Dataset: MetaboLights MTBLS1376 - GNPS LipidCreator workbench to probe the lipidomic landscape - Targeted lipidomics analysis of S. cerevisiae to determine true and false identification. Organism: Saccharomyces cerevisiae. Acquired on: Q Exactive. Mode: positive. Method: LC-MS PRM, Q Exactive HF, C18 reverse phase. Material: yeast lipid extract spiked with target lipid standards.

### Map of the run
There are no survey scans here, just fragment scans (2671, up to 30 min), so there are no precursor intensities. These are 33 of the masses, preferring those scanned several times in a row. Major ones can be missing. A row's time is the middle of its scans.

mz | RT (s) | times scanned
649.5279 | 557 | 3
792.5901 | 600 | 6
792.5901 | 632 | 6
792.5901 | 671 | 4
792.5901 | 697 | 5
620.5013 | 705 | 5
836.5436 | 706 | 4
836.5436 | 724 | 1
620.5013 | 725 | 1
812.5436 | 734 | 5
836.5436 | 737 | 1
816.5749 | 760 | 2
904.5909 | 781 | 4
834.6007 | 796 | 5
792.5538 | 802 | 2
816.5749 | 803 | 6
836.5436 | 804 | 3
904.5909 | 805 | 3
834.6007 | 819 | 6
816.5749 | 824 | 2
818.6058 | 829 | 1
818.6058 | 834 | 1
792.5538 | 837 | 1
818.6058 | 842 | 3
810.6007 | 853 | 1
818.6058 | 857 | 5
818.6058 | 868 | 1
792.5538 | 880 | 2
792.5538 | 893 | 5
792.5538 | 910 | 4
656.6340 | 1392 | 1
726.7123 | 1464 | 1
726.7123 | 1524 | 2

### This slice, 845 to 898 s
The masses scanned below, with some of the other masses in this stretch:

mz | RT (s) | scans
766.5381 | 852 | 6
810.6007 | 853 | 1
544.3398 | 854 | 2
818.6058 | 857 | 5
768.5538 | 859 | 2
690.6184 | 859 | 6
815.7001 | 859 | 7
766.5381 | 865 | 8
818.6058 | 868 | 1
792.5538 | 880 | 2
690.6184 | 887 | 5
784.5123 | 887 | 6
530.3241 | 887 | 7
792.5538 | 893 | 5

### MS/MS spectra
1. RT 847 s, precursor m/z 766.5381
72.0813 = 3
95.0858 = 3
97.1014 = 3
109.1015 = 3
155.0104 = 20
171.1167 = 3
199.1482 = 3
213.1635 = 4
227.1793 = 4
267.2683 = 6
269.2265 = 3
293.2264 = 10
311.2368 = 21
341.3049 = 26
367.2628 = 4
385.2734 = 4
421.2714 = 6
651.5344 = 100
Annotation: Ion formula probably C43H77NO8P+. Confidence 0.89. Likely class: Glycerophospholipids.
Annotated peaks: 651.5344: C39H74NO4P+•; 421.2714: C21H42O6P+; 367.2628: C25H35O2+; 341.3049: C21H41O3+; 311.2368: C22H31O+; 293.2264: C22H29+; 267.2683: C18H35O+; 227.1793: C17H23+; 155.0104: C3H8O5P+

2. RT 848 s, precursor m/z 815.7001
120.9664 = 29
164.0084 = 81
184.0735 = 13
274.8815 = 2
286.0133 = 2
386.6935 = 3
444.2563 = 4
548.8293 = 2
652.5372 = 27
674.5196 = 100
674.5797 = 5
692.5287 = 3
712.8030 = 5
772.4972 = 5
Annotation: Ion formula probably C47H96N2O6P+. Some main peaks are unassigned, so the spectrum may be mixed.

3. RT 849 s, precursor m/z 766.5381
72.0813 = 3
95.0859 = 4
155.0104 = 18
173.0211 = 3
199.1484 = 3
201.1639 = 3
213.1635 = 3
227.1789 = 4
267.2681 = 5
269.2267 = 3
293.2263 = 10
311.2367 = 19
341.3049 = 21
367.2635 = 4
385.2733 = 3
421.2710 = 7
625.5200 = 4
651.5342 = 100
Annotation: Ion formula probably C43H77NO8P+. Confidence 0.89. Likely class: Glycerophospholipids.
Annotated peaks: 651.5342: C39H74NO4P+•; 421.2710: C21H42O6P+; 367.2635: C25H35O2+; 341.3049: C21H41O3+; 311.2367: C22H31O+; 293.2263: C22H29+; 267.2681: C18H35O+; 155.0104: C3H8O5P+

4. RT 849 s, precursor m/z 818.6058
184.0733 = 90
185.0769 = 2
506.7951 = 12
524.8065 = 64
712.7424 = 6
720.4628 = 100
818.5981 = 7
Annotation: ether phosphatidylcholine; PC O-40:7; C48H84NO7P; [M+H]+. Only the total of carbons and double bonds is known.
Annotated peaks: 818.5981: C48H85NO7P+ precursor; 184.0733: C5H15NO4P+

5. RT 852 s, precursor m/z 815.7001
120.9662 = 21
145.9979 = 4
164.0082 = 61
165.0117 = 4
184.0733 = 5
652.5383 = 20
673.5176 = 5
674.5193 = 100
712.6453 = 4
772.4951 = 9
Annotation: Ion formula probably C47H96N2O6P+. Some main peaks are unassigned, so the spectrum may be mixed.

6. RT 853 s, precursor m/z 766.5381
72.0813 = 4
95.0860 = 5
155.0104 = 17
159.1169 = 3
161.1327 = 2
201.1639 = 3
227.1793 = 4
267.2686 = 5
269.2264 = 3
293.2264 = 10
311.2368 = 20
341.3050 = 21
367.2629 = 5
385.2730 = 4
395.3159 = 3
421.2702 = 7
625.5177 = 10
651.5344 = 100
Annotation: Ion formula probably C43H77NO8P+. Confidence 0.89. Likely class: Glycerophospholipids.
Annotated peaks: 651.5344: C39H74NO4P+•; 367.2629: C25H35O2+; 341.3050: C21H41O3+; 311.2368: C22H31O+; 293.2264: C22H29+; 267.2686: C18H35O+; 155.0104: C3H8O5P+; 95.0860: C7H11+

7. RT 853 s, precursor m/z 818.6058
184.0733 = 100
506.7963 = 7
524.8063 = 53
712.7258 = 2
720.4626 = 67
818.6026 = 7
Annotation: Level 3: PC O-40:7 | C48H84NO7P | [M+H]+.
Annotated peaks: 818.6026: C48H85NO7P+ precursor; 184.0733: C5H15NO4P+

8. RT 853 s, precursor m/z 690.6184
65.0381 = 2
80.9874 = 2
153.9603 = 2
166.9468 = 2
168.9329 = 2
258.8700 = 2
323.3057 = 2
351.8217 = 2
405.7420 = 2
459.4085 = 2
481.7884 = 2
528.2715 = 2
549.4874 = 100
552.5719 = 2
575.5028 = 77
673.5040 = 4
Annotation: Reads as inorganic or metal-containing ion. A better scan would help confirm this. Confidence 0.78.

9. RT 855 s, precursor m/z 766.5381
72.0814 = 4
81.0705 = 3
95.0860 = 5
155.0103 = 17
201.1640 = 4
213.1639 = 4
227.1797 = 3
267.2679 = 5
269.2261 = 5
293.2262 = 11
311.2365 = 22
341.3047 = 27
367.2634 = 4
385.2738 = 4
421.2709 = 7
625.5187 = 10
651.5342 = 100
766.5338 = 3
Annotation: Ion formula probably C43H77NO8P+. Confidence 0.89. Likely class: Glycerophospholipids.
Annotated peaks: 766.5338: C43H77NO8P+ precursor; 651.5342: C39H74NO4P+•; 625.5187: C41H69O4+; 421.2709: C21H42O6P+; 385.2738: C25H37O3+; 341.3047: C21H41O3+; 311.2365: C22H31O+; 293.2262: C22H29+; 269.2261: C20H29+; 267.2679: C18H35O+; 155.0103: C3H8O5P+; 95.0860: C7H11+

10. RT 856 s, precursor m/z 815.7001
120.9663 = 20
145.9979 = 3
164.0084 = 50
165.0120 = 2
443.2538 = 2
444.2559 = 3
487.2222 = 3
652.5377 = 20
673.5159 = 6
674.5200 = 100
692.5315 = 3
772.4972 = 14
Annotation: Ion formula probably C47H96N2O6P+. Some main peaks are unassigned, so the spectrum may be mixed.

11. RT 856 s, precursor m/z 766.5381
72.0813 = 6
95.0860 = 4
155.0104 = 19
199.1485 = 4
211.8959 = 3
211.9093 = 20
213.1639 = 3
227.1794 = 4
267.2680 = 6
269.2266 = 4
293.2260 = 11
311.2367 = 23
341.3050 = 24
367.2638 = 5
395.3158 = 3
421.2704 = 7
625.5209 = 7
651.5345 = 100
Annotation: Ion formula probably C43H77NO8P+. Confidence 0.89. Likely class: Glycerophospholipids.
Annotated peaks: 651.5345: C39H74NO4P+•; 625.5209: C41H69O4+; 367.2638: C25H35O2+; 341.3050: C21H41O3+; 311.2367: C22H31O+; 293.2260: C22H29+; 269.2266: C20H29+; 267.2680: C18H35O+; 155.0104: C3H8O5P+

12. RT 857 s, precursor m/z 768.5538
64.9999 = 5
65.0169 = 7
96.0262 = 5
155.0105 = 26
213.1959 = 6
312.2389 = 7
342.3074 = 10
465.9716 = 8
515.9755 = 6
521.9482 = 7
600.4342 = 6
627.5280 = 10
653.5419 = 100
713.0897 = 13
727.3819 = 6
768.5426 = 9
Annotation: Composition C43H79NO8P+; not identified further.

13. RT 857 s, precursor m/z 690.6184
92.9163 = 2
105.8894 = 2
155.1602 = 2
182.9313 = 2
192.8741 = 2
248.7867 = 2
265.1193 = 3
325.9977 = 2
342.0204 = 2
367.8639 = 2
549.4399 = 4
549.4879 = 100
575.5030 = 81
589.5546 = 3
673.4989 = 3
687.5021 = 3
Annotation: Reads as inorganic or metal-containing ion. A better scan would help confirm this. Confidence 0.78.

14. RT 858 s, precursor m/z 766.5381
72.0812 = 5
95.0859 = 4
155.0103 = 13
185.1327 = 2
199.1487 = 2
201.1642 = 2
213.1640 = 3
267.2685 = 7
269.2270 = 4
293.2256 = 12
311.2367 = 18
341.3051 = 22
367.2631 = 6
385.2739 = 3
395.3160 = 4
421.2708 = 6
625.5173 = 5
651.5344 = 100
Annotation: Ion formula probably C43H77NO8P+. Confidence 0.89. Likely class: Glycerophospholipids.
Annotated peaks: 651.5344: C39H74NO4P+•; 421.2708: C21H42O6P+; 395.3160: C24H43O4+; 367.2631: C25H35O2+; 341.3051: C21H41O3+; 311.2367: C22H31O+; 269.2270: C20H29+; 267.2685: C18H35O+; 155.0103: C3H8O5P+

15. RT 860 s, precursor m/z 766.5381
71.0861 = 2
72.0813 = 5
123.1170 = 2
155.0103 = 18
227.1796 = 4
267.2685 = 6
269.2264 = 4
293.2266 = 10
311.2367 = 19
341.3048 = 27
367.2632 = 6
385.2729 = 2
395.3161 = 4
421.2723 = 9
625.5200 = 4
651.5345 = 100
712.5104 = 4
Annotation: Ion formula probably C43H77NO8P+. Confidence 0.89. Likely class: Glycerophospholipids.
Annotated peaks: 651.5345: C39H74NO4P+•; 421.2723: C21H42O6P+; 367.2632: C25H35O2+; 341.3048: C21H41O3+; 311.2367: C22H31O+; 293.2266: C22H29+; 269.2264: C20H29+; 267.2685: C18H35O+; 155.0103: C3H8O5P+

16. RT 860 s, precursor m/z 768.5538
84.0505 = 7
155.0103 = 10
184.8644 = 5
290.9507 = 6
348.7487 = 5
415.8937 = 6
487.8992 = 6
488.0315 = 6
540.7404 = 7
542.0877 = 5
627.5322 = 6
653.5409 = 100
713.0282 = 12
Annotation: Composition C43H79NO8P+; not identified further.

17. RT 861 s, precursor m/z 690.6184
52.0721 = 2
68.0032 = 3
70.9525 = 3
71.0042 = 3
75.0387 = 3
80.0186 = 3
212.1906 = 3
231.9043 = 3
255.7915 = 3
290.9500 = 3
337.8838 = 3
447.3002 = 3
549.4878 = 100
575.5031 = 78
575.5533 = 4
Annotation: Reads as inorganic or metal-containing ion. A better scan would help confirm this. Confidence 0.78.

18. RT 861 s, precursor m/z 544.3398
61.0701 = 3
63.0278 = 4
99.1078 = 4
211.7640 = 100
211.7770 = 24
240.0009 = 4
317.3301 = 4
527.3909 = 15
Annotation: Ion formula probably C28H51NO7P+. A better scan would help confirm this. Some main peaks are unassigned, so the spectrum may be mixed.

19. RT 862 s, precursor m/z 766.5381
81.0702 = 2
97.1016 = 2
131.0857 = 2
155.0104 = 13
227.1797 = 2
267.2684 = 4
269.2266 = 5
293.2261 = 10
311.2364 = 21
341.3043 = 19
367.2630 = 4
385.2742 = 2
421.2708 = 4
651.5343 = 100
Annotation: Ion formula probably C43H77NO8P+. Confidence 0.89. Likely class: Glycerophospholipids.
Annotated peaks: 651.5343: C39H74NO4P+•; 367.2630: C25H35O2+; 341.3043: C21H41O3+; 311.2364: C22H31O+; 293.2261: C22H29+; 269.2266: C20H29+; 267.2684: C18H35O+; 155.0104: C3H8O5P+

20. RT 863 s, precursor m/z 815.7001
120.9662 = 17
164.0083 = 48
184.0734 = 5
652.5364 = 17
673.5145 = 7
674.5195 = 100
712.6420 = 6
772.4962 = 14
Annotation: Ion formula probably C47H96N2O6P+. Some main peaks are unassigned, so the spectrum may be mixed.

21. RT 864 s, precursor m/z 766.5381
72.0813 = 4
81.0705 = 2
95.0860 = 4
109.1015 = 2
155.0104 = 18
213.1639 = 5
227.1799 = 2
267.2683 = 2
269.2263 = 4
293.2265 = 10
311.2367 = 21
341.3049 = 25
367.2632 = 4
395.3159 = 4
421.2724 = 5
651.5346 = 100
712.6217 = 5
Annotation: Ion formula probably C43H77NO8P+. Confidence 0.89. Likely class: Glycerophospholipids.
Annotated peaks: 651.5346: C39H74NO4P+•; 421.2724: C21H42O6P+; 395.3159: C24H43O4+; 367.2632: C25H35O2+; 341.3049: C21H41O3+; 311.2367: C22H31O+; 293.2265: C22H29+; 213.1639: C16H21+; 155.0104: C3H8O5P+; 95.0860: C7H11+

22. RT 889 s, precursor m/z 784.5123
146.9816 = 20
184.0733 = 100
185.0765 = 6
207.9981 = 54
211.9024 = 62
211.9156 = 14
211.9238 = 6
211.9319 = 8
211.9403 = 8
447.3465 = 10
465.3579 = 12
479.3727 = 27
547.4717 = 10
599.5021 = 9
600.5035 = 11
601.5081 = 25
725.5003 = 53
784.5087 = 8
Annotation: Tentatively the lipid PS 36:4 (C42H74NO10P, [M+H]+). Confidence 0.60.
Annotated peaks: 784.5087: C42H75NO10P+ precursor; 725.5003: C40H72NO8P+•; 601.5081: C38H67NO4+•; 599.5021: C39H67O4+; 547.4717: C35H63O4+; 479.3727: C29H51O5+; 465.3579: C28H49O5+; 447.3465: C28H47O4+; 184.0733: C5H15NO4P+

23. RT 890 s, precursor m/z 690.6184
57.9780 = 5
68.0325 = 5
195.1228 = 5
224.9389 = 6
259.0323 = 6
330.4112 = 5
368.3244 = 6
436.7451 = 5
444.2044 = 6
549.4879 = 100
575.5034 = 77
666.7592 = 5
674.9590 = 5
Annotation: Reads as inorganic or metal-containing ion. A better scan would help confirm this. Confidence 0.78.

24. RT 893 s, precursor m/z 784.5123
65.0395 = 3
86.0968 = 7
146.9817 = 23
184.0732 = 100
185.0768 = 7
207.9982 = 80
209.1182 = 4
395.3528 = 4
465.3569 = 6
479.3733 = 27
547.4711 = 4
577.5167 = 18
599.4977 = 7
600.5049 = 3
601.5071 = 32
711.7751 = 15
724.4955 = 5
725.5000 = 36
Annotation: Tentatively the lipid PS 36:4 (C42H74NO10P, [M+H]+). Confidence 0.62.
Annotated peaks: 725.5000: C40H72NO8P+•; 601.5071: C38H67NO4+•; 547.4711: C35H63O4+; 479.3733: C29H51O5+; 465.3569: C28H49O5+; 184.0732: C5H15NO4P+; 86.0968: C5H12N+

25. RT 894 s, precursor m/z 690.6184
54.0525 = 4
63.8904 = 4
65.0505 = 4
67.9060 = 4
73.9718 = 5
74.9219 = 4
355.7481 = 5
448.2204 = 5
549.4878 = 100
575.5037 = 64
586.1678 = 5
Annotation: Reads as inorganic or metal-containing ion. A better scan would help confirm this. Confidence 0.78.

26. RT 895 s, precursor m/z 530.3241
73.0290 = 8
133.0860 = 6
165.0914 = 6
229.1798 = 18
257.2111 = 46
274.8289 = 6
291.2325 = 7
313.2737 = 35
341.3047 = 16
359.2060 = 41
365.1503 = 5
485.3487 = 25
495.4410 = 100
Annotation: Low-mass fragments fit 165.0914 C10H13O2+, 133.0860 C6H13O3+.

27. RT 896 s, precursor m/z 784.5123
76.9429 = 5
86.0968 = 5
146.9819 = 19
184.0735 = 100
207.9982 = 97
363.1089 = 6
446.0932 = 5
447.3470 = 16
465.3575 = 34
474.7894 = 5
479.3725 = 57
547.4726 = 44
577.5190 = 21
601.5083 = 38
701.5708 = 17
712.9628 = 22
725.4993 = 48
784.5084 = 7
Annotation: Tentatively the lipid PS 36:4 (C42H74NO10P, [M+H]+). Confidence 0.62.
Annotated peaks: 784.5084: C42H75NO10P+ precursor; 725.4993: C40H72NO8P+•; 601.5083: C38H67NO4+•; 577.5190: C37H69O4+; 547.4726: C35H63O4+; 479.3725: C29H51O5+; 465.3575: C28H49O5+; 447.3470: C28H47O4+; 184.0735: C5H15NO4P+; 86.0968: C5H12N+

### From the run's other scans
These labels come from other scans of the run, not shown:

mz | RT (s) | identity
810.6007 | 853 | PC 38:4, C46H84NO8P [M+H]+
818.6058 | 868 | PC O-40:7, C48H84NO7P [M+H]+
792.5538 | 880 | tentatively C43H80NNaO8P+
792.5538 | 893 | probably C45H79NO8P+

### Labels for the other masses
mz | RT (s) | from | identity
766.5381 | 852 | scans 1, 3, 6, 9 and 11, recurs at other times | tentatively C43H77NO8P+ (perhaps background, or a peak's tail)
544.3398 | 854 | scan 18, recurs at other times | tentatively C28H51NO7P+ (the spectrum may be mixed) (perhaps background, or a peak's tail)
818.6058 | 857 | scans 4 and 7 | PC O-40:7, C48H84NO7P [M+H]+
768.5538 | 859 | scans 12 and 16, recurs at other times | probably C43H79NO8P+ (perhaps background, or a peak's tail)
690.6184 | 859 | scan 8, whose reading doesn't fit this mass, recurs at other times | no label (perhaps background, or a peak's tail)
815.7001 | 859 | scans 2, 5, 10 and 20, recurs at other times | tentatively C47H96N2O6P+ (the spectrum may be mixed) (perhaps background, or a peak's tail)
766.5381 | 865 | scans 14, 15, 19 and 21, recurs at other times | tentatively C43H77NO8P+ (perhaps background, or a peak's tail)
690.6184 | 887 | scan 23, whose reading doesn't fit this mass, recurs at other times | no label (perhaps background, or a peak's tail)
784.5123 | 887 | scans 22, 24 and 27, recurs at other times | tentatively PS 36:4, C42H74NO10P [M+H]+ (perhaps background, or a peak's tail)
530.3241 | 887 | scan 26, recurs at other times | no label (perhaps background, or a peak's tail)